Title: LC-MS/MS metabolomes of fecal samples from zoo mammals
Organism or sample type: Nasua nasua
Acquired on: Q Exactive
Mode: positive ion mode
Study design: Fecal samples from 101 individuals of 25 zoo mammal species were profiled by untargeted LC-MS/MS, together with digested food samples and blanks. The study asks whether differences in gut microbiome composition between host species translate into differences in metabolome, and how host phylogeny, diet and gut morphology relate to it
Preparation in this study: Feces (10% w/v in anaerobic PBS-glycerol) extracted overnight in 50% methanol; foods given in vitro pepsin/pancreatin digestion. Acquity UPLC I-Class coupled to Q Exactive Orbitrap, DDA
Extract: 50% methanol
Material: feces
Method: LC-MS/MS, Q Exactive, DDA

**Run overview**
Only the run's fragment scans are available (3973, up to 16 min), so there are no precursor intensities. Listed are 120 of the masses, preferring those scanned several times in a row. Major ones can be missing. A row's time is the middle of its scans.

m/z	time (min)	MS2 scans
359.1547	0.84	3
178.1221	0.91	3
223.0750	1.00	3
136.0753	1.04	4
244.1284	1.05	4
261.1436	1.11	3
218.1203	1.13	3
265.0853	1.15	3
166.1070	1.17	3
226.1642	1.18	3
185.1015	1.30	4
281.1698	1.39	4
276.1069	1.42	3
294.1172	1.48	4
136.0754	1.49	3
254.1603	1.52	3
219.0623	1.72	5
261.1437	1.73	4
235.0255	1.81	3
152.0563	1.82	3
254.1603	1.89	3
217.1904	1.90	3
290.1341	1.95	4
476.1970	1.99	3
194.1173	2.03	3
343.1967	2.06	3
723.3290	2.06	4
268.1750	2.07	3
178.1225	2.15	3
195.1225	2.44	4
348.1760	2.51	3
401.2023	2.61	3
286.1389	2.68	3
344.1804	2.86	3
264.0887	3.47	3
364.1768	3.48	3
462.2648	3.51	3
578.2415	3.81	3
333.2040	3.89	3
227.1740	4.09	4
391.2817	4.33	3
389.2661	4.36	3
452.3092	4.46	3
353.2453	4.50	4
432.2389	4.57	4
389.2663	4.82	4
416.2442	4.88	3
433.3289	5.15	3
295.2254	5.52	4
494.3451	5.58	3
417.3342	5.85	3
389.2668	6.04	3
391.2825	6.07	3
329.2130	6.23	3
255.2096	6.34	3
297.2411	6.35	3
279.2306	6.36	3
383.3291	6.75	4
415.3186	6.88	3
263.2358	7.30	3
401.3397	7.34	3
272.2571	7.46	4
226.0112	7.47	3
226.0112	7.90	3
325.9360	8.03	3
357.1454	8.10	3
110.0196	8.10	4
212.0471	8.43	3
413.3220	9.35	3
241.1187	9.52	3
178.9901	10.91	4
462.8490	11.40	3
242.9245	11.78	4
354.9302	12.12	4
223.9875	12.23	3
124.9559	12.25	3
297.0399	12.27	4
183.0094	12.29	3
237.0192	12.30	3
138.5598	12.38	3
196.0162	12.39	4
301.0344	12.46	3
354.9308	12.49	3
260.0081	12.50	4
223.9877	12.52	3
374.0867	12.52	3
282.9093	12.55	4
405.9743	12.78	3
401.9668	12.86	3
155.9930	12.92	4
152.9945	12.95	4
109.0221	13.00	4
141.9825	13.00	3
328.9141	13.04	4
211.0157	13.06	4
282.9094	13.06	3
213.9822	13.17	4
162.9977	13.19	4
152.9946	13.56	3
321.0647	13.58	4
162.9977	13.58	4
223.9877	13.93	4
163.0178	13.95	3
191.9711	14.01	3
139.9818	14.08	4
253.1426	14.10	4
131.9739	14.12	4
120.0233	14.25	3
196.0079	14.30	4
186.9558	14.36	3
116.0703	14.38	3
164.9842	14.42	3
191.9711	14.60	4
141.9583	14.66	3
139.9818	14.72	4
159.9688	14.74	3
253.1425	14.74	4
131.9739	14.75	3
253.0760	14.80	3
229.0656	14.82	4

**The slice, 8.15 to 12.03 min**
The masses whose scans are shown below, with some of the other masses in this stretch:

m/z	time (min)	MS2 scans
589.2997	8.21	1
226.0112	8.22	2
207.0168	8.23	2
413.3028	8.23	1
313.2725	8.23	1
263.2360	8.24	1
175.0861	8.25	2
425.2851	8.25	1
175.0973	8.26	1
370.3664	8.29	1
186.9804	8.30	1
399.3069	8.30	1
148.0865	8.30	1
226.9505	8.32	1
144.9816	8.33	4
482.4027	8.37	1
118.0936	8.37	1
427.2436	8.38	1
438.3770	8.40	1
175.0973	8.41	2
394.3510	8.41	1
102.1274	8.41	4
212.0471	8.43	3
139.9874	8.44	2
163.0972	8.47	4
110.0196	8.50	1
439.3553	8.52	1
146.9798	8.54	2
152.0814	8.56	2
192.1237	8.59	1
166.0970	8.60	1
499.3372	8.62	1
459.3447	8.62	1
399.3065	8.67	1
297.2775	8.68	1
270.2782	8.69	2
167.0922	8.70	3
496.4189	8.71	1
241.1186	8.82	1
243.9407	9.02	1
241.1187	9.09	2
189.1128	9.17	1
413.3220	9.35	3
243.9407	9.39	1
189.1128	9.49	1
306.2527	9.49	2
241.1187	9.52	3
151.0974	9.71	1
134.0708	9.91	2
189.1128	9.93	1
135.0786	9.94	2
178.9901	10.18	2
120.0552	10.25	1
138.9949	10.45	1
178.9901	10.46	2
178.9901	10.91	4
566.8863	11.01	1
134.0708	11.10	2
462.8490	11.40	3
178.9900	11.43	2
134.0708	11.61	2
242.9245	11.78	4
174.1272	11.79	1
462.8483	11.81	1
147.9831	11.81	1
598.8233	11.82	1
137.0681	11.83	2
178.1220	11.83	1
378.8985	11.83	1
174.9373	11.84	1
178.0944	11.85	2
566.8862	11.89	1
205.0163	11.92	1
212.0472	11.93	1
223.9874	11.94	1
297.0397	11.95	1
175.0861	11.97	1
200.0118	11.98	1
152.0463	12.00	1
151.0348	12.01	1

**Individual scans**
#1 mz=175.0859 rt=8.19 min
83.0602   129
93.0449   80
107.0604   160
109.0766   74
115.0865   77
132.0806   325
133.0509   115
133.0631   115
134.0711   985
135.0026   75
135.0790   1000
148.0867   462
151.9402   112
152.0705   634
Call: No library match. No formula scored well. Neutral losses: HNCO to 132.0806. Fragments with one fitting formula: 134.0711 C7H8N3+, 133.0509 C6H5N4+, 132.0806 C9H10N+, 109.0766 C6H9N2+, 107.0604 C6H7N2+, 93.0449 C5H5N2+, 83.0602 C4H7N2+.

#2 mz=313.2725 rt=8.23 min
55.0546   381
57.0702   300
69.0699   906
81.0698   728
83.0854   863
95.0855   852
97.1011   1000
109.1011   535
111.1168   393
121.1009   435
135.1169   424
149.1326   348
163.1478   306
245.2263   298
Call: Ion formula C19H37O3+; adduct and structure open. Likely class: Fatty Acyls.
Fragment ions: 55.0546: C4H7+; 57.0702: C4H9+; 69.0699: C5H9+; 81.0698: C6H9+; 83.0854: C6H11+; 95.0855: C7H11+; 97.1011: C7H13+; 109.1011: C8H13+; 111.1168: C8H15+; 121.1009: C9H13+; 135.1169: C10H15+; 149.1326: C11H17+; 163.1478: C12H19+; 245.2263: C18H29+

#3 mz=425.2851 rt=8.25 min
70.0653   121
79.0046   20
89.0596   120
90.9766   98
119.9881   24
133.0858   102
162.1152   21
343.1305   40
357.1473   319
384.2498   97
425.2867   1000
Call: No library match. No formula scored well. Fragments with one fitting formula: 133.0858 C6H13O3+, 89.0596 C4H9O2+, 70.0653 C4H8N+. Commonly read as 133.0858 (polyethylene glycol unit), 89.0596 (polyethylene glycol unit), 70.0653 (proline immonium), though other structures fit.

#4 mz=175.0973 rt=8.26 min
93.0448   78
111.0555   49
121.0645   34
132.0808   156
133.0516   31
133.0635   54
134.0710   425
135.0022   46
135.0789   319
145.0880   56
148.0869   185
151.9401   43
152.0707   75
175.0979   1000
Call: Ion formula C9H11N4+; adduct and structure open.
Fragment ions: 93.0448: C5H5N2+ (C4H6N2 lost); 133.0516: C6H5N4+ (C3H6 lost); 133.0635: C7H7N3+•; 134.0710: C7H8N3+ (C2H3N lost); 135.0789: C7H9N3+•; 148.0869: C8H10N3+ (HCN lost); 175.0979: C9H11N4+ (precursor)

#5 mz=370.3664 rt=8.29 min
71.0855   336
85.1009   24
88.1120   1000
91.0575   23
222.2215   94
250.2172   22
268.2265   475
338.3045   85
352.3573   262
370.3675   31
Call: Ion formula C23H48NO2+; adduct and structure open.
Fragment ions: 71.0855: C5H11+; 88.1120: C5H14N+; 352.3573: C23H46NO+ (H2O lost); 370.3675: C23H48NO2+ (precursor)

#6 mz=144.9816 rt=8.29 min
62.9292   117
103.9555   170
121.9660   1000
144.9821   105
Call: Likely inorganic or metal-containing ion.

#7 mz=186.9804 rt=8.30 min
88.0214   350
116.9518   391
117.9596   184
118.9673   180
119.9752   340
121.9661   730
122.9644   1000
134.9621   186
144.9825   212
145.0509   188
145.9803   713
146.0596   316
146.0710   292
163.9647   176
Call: Likely inorganic or metal-containing ion.

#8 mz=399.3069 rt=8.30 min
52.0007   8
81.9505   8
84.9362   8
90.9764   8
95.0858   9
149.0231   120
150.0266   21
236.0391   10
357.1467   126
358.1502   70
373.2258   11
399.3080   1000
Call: Best ion formula, uncertain: C21H44NaO5+.

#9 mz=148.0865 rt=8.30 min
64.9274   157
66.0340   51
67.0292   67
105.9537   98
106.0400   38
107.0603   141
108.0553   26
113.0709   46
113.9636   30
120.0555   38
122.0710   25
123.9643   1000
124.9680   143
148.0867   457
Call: Best ion formula, uncertain: C8H10N3+. Some main peaks are unassigned, so the spectrum may be mixed.

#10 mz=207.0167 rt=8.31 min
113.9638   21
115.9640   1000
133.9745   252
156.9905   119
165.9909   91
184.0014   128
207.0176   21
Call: Likely inorganic or metal-containing ion.

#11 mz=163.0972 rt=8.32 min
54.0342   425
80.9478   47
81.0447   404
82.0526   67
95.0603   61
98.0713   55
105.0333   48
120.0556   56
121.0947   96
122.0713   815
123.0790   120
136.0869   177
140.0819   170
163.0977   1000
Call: Ion formula C8H11N4+; adduct and structure open.
Fragment ions: 54.0342: C3H4N+; 81.0447: C4H5N2+ (C4H6N2 lost); 95.0603: C5H7N2+ (C3H4N2 lost); 98.0713: C4H8N3+ (C4H3N lost); 120.0556: C6H6N3+ (C2H5N lost); 122.0713: C6H8N3+ (C2H3N lost); 123.0790: C6H9N3+•; 136.0869: C7H10N3+ (HCN lost); 163.0977: C8H11N4+ (precursor)

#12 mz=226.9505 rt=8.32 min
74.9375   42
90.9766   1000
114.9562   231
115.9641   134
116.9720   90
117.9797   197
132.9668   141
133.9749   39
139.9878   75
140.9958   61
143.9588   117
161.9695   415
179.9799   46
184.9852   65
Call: Likely salt cluster ion.

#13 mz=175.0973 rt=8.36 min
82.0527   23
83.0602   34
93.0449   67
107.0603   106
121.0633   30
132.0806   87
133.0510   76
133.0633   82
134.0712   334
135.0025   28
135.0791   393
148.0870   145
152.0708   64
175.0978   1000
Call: Ion formula C9H11N4+; adduct and structure open.
Fragment ions: 83.0602: C4H7N2+ (C5H4N2 lost); 93.0449: C5H5N2+ (C4H6N2 lost); 107.0603: C6H7N2+ (C3H4N2 lost); 133.0510: C6H5N4+ (C3H6 lost); 133.0633: C7H7N3+•; 134.0712: C7H8N3+ (C2H3N lost); 135.0791: C7H9N3+•; 148.0870: C8H10N3+ (HCN lost); 175.0978: C9H11N4+ (precursor)

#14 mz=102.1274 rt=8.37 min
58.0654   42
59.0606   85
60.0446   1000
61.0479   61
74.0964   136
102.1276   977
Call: Ion formula C6H16N+; adduct and structure open.

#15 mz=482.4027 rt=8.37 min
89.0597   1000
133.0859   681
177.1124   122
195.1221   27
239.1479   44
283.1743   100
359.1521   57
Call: C25H56NO7+; most likely C25H52O7 as [M+NH4]+. No structure assigned. Likely class: Organooxygen compounds.
Fragment ions: 239.1479: C10H23O6+; 283.1743: C12H27O7+
Possible structures for C25H52O7 [M+NH4]+ (probability): CCCCCCCCCCCCCOCCOCCOCCOCCOCCOCCO, p=0.27; CCCCCCCCCCCC(C)OCCOCCOCCOCCOCCOCCO (in silico), p=0.08; other, p=0.65

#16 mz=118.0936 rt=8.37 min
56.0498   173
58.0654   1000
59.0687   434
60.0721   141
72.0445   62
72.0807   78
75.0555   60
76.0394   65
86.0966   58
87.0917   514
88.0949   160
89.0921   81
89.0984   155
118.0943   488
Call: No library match. No formula scored well.

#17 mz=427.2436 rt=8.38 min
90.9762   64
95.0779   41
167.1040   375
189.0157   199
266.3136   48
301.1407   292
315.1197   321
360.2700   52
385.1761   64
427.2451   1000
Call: C24H36NaO5+; most likely C24H36O5 as [M+Na]+. No structure assigned. Likely class: Benzene and substituted derivatives.
Fragment ions: 167.1040: C8H16NaO2+; 189.0157: C8H6NaO4+; 301.1407: C16H22NaO4+; 315.1197: C16H20NaO5+; 427.2451: C24H36NaO5+ (precursor)
Possible structures for C24H36O5 [M+Na]+ (probability): CCCCC(CC)COC(=O)c1ccccc1C(=O)OCC(CC)CCC(C)=O (in silico), p=0.14; 2-O-octanoyl 1-O-octyl benzene-1,2-dicarboxylate, CCCCCCCCOC(=O)c1ccccc1C(=O)OC(=O)CCCCCCC, p=0.12; other, p=0.74

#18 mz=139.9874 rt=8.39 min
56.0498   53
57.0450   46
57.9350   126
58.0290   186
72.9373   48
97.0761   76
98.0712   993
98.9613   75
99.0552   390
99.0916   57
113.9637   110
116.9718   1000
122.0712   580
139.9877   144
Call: Likely inorganic or metal-containing ion. A better scan would help confirm this.

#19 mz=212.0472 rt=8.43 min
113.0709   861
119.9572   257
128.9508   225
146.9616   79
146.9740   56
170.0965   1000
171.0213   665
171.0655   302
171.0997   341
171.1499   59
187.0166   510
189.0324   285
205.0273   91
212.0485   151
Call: Probably not a sample metabolite as such: iron adduct ion, FeC7H14N3O+. A better scan would help confirm this.

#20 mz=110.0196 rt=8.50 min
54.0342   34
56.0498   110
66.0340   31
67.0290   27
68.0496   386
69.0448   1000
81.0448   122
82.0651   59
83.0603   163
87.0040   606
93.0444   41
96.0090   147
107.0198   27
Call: Likely inorganic or metal-containing ion. A better scan would help confirm this.

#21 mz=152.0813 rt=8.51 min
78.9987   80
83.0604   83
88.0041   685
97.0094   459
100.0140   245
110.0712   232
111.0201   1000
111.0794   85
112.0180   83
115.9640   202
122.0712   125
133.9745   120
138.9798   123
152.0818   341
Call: Ion formula C7H10N3O+; adduct and structure open. A better scan would help confirm this. Some main peaks are unassigned, so the spectrum may be mixed.

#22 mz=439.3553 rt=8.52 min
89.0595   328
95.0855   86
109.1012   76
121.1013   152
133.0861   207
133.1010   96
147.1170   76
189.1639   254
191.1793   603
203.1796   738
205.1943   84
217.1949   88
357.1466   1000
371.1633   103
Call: Ion formula C30H47O2+; adduct and structure open.
Fragment ions: 95.0855: C7H11+; 109.1012: C8H13+; 121.1013: C9H13+; 133.1010: C10H13+; 147.1170: C11H15+; 189.1639: C14H21+; 191.1793: C14H23+; 203.1796: C15H23+; 205.1943: C15H25+; 217.1949: C16H25+
Possible structures (probability): Oleanolic acid, CC1(C)CCC2(C(=O)O)CCC3(C)C(=CCC4C5(C)CCC(O)C(C)(C)C5CCC43C)C2C1 as [M+H-H2O]+, p=0.17; CC(C)C1=C2CCC3(C)C(CCC4C5C6OC(=O)C5(CCC6(C)C)CCC43C)C2(C)CC1 as [M+H]+, p=0.06; Ursolic acid (Malol), CC1CC(C(=O)O)C2CCC3(C)C(=CCC4C5(C)CCC(O)C(C)(C)C5CCC43C)C2C1C as [M+H-H2O]+, p=0.05; CC1(C)CCC2(C(=O)O)CCC3(C)C(=CCC4C5(C)CC=CC(C)(C)C5CCC43C)C2C1 as [M+H]+, p=0.04; Dulcioic acid, CC1C(C(=O)O)CCC2(C)CCC3(C)C(=CCC4C5(C)CCC(O)C(C)(C)C5CCC43C)C12 as [M+H-H2O]+, p=0.04; other, p=0.64

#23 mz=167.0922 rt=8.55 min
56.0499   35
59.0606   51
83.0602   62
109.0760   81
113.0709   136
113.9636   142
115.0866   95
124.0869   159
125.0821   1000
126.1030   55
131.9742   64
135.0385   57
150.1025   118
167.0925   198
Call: C7H11N4O+; most likely C7H10N4O as [M+H]+. No structure assigned.
Fragment ions: 59.0606: C2H7N2+; 83.0602: C4H7N2+ (C3H4N2O lost); 109.0760: C6H9N2+ (CH2N2O lost); 113.0709: C5H9N2O+ (C2H2N2 lost); 124.0869: C6H10N3+ (HNCO lost); 125.0821: C5H9N4+ (C2H2O lost); 167.0925: C7H11N4O+ (precursor)
Possible structures for C7H10N4O [M+H]+ (probability): CC(=O)Nc1nnc(C)c(C)n1 (in silico), p=0.07; CC(=O)Nc1nc(C)nc(C)n1 (in silico), p=0.06; other, p=0.87

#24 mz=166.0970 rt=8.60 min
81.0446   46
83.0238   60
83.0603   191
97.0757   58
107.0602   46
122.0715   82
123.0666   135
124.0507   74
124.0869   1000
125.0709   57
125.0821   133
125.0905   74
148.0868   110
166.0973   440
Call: C8H12N3O+; most likely C8H11N3O as [M+H]+. No structure assigned.
Fragment ions: 81.0446: C4H5N2+ (C4H7NO lost); 83.0238: C3H3N2O+ (C5H9N lost); 83.0603: C4H7N2+ (C4H5NO lost); 97.0757: C5H9N2+ (C3H3NO lost); 107.0602: C6H7N2+ (C2H5NO lost); 122.0715: C6H8N3+ (C2H4O lost); 124.0507: C5H6N3O+ (C3H6 lost); 124.0869: C6H10N3+ (C2H2O lost); 125.0709: C6H9N2O+ (C2H3N lost); 148.0868: C8H10N3+ (H2O lost); 166.0973: C8H12N3O+ (precursor)
Possible structures for C8H11N3O [M+H]+ (probability): N-(2,5-dimethylpyrimidin-4-yl)acetamide, CC(=O)Nc1nc(C)ncc1C (in silico), p=0.09; CC(=O)Nc1cnc(C)nc1C (in silico), p=0.04; CC(=O)Nc1nc(C)cnc1C (in silico), p=0.04; other, p=0.83

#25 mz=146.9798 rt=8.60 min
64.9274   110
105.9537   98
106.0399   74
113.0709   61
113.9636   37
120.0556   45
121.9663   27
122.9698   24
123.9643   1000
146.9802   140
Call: Probably not a sample metabolite as such: magnesium adduct ion, MgC2H4N2O2Cl+.

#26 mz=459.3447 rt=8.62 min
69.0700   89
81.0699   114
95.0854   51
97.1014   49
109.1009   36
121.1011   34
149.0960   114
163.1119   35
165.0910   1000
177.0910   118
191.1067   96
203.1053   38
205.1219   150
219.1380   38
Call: Ion formula C29H47O4+; adduct and structure open. Likely class: Prenol lipids.
Fragment ions: 69.0700: C5H9+; 81.0699: C6H9+; 95.0854: C7H11+; 97.1014: C7H13+; 149.0960: C10H13O+; 165.0910: C10H13O2+; 177.0910: C11H13O2+; 191.1067: C12H15O2+; 205.1219: C13H17O2+

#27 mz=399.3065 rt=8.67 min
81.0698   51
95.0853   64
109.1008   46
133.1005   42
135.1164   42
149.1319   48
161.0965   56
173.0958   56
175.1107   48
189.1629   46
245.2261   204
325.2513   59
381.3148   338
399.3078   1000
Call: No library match. No formula scored well. Fragments with one fitting formula: 149.1319 C11H17+, 135.1164 C10H15+, 133.1005 C10H13+, 109.1008 C8H13+, 95.0853 C7H11+, 81.0698 C6H9+.

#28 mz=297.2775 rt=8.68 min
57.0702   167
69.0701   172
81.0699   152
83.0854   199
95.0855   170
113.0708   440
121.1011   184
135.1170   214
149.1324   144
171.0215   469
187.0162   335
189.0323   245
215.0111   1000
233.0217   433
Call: Ion formula C19H37O2+; adduct and structure open. Some main peaks are unassigned, so the spectrum may be mixed.

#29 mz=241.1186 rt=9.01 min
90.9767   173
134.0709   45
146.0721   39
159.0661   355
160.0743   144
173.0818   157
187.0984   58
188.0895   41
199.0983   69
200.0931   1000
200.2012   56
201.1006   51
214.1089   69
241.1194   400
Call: Best ion formula, uncertain: C12H13N6+.
Fragment ions: 134.0709: C7H8N3+; 159.0661: C8H7N4+ (C4H6N2 lost); 160.0743: C8H8N4+•; 173.0818: C9H9N4+ (C3H4N2 lost); 187.0984: C10H11N4+ (C2H2N2 lost); 199.0983: C11H11N4+ (CH2N2 lost); 200.0931: C10H10N5+ (C2H3N lost); 214.1089: C11H12N5+ (HCN lost); 241.1194: C12H13N6+ (precursor)

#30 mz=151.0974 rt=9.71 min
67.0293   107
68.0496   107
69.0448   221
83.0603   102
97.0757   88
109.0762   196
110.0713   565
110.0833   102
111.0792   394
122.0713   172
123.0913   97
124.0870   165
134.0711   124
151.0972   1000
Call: Ion formula C7H11N4+; adduct and structure open.
Fragment ions: 67.0293: C3H3N2+ (C4H8N2 lost); 68.0496: C4H6N+ (C3H5N3 lost); 69.0448: C3H5N2+ (C4H6N2 lost); 83.0603: C4H7N2+ (C3H4N2 lost); 97.0757: C5H9N2+ (C2H2N2 lost); 109.0762: C6H9N2+ (CH2N2 lost); 110.0713: C5H8N3+ (C2H3N lost); 122.0713: C6H8N3+ (CH3N lost); 124.0870: C6H10N3+ (HCN lost); 134.0711: C7H8N3+ (NH3 lost); 151.0972: C7H11N4+ (precursor)

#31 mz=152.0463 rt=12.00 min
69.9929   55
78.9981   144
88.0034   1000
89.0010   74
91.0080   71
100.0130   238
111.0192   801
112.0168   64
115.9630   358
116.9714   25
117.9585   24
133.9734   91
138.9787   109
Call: Best ion formula, uncertain: C6H11KNO+. This ion alone may not settle the call. Some main peaks are unassigned, so the spectrum may be mixed.

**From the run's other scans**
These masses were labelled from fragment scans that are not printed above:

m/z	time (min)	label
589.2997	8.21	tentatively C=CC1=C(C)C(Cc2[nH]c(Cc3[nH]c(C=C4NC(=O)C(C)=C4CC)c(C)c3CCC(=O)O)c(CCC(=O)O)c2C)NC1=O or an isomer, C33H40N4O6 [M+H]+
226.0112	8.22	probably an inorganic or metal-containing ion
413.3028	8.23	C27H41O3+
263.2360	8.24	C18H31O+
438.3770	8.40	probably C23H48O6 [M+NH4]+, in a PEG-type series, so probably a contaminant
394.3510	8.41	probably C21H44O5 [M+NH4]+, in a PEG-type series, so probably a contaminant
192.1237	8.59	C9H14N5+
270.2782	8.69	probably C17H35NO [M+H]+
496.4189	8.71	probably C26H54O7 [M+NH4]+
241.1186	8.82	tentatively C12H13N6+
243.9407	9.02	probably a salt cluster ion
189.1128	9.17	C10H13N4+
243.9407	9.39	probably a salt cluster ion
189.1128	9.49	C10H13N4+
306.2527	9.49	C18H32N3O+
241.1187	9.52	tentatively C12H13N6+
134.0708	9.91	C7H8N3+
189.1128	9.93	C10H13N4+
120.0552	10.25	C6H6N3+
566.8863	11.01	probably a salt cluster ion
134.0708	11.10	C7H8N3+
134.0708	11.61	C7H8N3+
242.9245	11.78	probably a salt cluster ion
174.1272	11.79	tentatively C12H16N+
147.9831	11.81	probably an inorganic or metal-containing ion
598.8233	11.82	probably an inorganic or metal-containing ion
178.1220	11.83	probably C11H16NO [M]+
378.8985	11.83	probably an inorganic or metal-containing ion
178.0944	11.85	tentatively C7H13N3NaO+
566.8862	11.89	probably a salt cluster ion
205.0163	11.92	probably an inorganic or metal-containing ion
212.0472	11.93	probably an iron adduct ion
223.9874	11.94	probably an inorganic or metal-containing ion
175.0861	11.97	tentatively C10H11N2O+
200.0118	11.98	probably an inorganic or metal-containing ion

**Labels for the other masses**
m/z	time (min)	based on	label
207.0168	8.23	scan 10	probably an inorganic or metal-containing ion
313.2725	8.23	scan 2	C19H37O3+
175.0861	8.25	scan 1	unknown
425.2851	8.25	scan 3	unknown
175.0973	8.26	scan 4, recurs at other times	C9H11N4+ (perhaps background, or a peak's tail)
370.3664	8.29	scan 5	C23H48NO2+
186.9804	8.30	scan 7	probably an inorganic or metal-containing ion
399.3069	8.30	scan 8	tentatively C21H44NaO5+
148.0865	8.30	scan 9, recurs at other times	tentatively C8H10N3+ (the spectrum may be mixed) (perhaps background, or a peak's tail)
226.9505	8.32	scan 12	probably a salt cluster ion
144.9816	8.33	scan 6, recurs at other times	probably an inorganic or metal-containing ion (perhaps background, or a peak's tail)
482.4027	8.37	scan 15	probably C25H52O7 [M+NH4]+, in a PEG-type series, so probably a contaminant
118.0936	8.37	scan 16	unknown
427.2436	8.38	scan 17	probably C24H36O5 [M+Na]+
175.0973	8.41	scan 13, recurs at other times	C9H11N4+ (perhaps background, or a peak's tail)
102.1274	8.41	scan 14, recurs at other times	probably C6H16N+ (perhaps background, or a peak's tail)
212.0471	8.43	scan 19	probably an iron adduct ion
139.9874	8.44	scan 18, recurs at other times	probably an inorganic or metal-containing ion (perhaps background, or a peak's tail)
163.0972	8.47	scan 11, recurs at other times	C8H11N4+ (perhaps background, or a peak's tail)
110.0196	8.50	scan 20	probably an inorganic or metal-containing ion
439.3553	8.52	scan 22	C30H47O2+
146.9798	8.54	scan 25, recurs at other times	probably a magnesium adduct ion (perhaps background, or a peak's tail)
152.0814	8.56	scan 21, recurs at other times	probably C7H10N3O+ (the spectrum may be mixed) (perhaps background, or a peak's tail)
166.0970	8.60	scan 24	probably C8H11N3O [M+H]+
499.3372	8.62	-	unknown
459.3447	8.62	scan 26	C29H47O4+
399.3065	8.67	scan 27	unknown
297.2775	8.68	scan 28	probably C19H37O2+ (the spectrum may be mixed)
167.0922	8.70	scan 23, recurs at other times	probably C7H10N4O [M+H]+ (perhaps background, or a peak's tail)
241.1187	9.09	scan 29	tentatively C12H13N6+
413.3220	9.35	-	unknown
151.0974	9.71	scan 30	C7H11N4+
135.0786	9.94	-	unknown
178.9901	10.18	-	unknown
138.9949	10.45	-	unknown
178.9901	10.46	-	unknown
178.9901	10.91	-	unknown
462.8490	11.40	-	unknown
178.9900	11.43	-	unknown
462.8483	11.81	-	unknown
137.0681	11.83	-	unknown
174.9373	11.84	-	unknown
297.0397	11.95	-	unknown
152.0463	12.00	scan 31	tentatively C6H11KNO+ (the spectrum may be mixed)
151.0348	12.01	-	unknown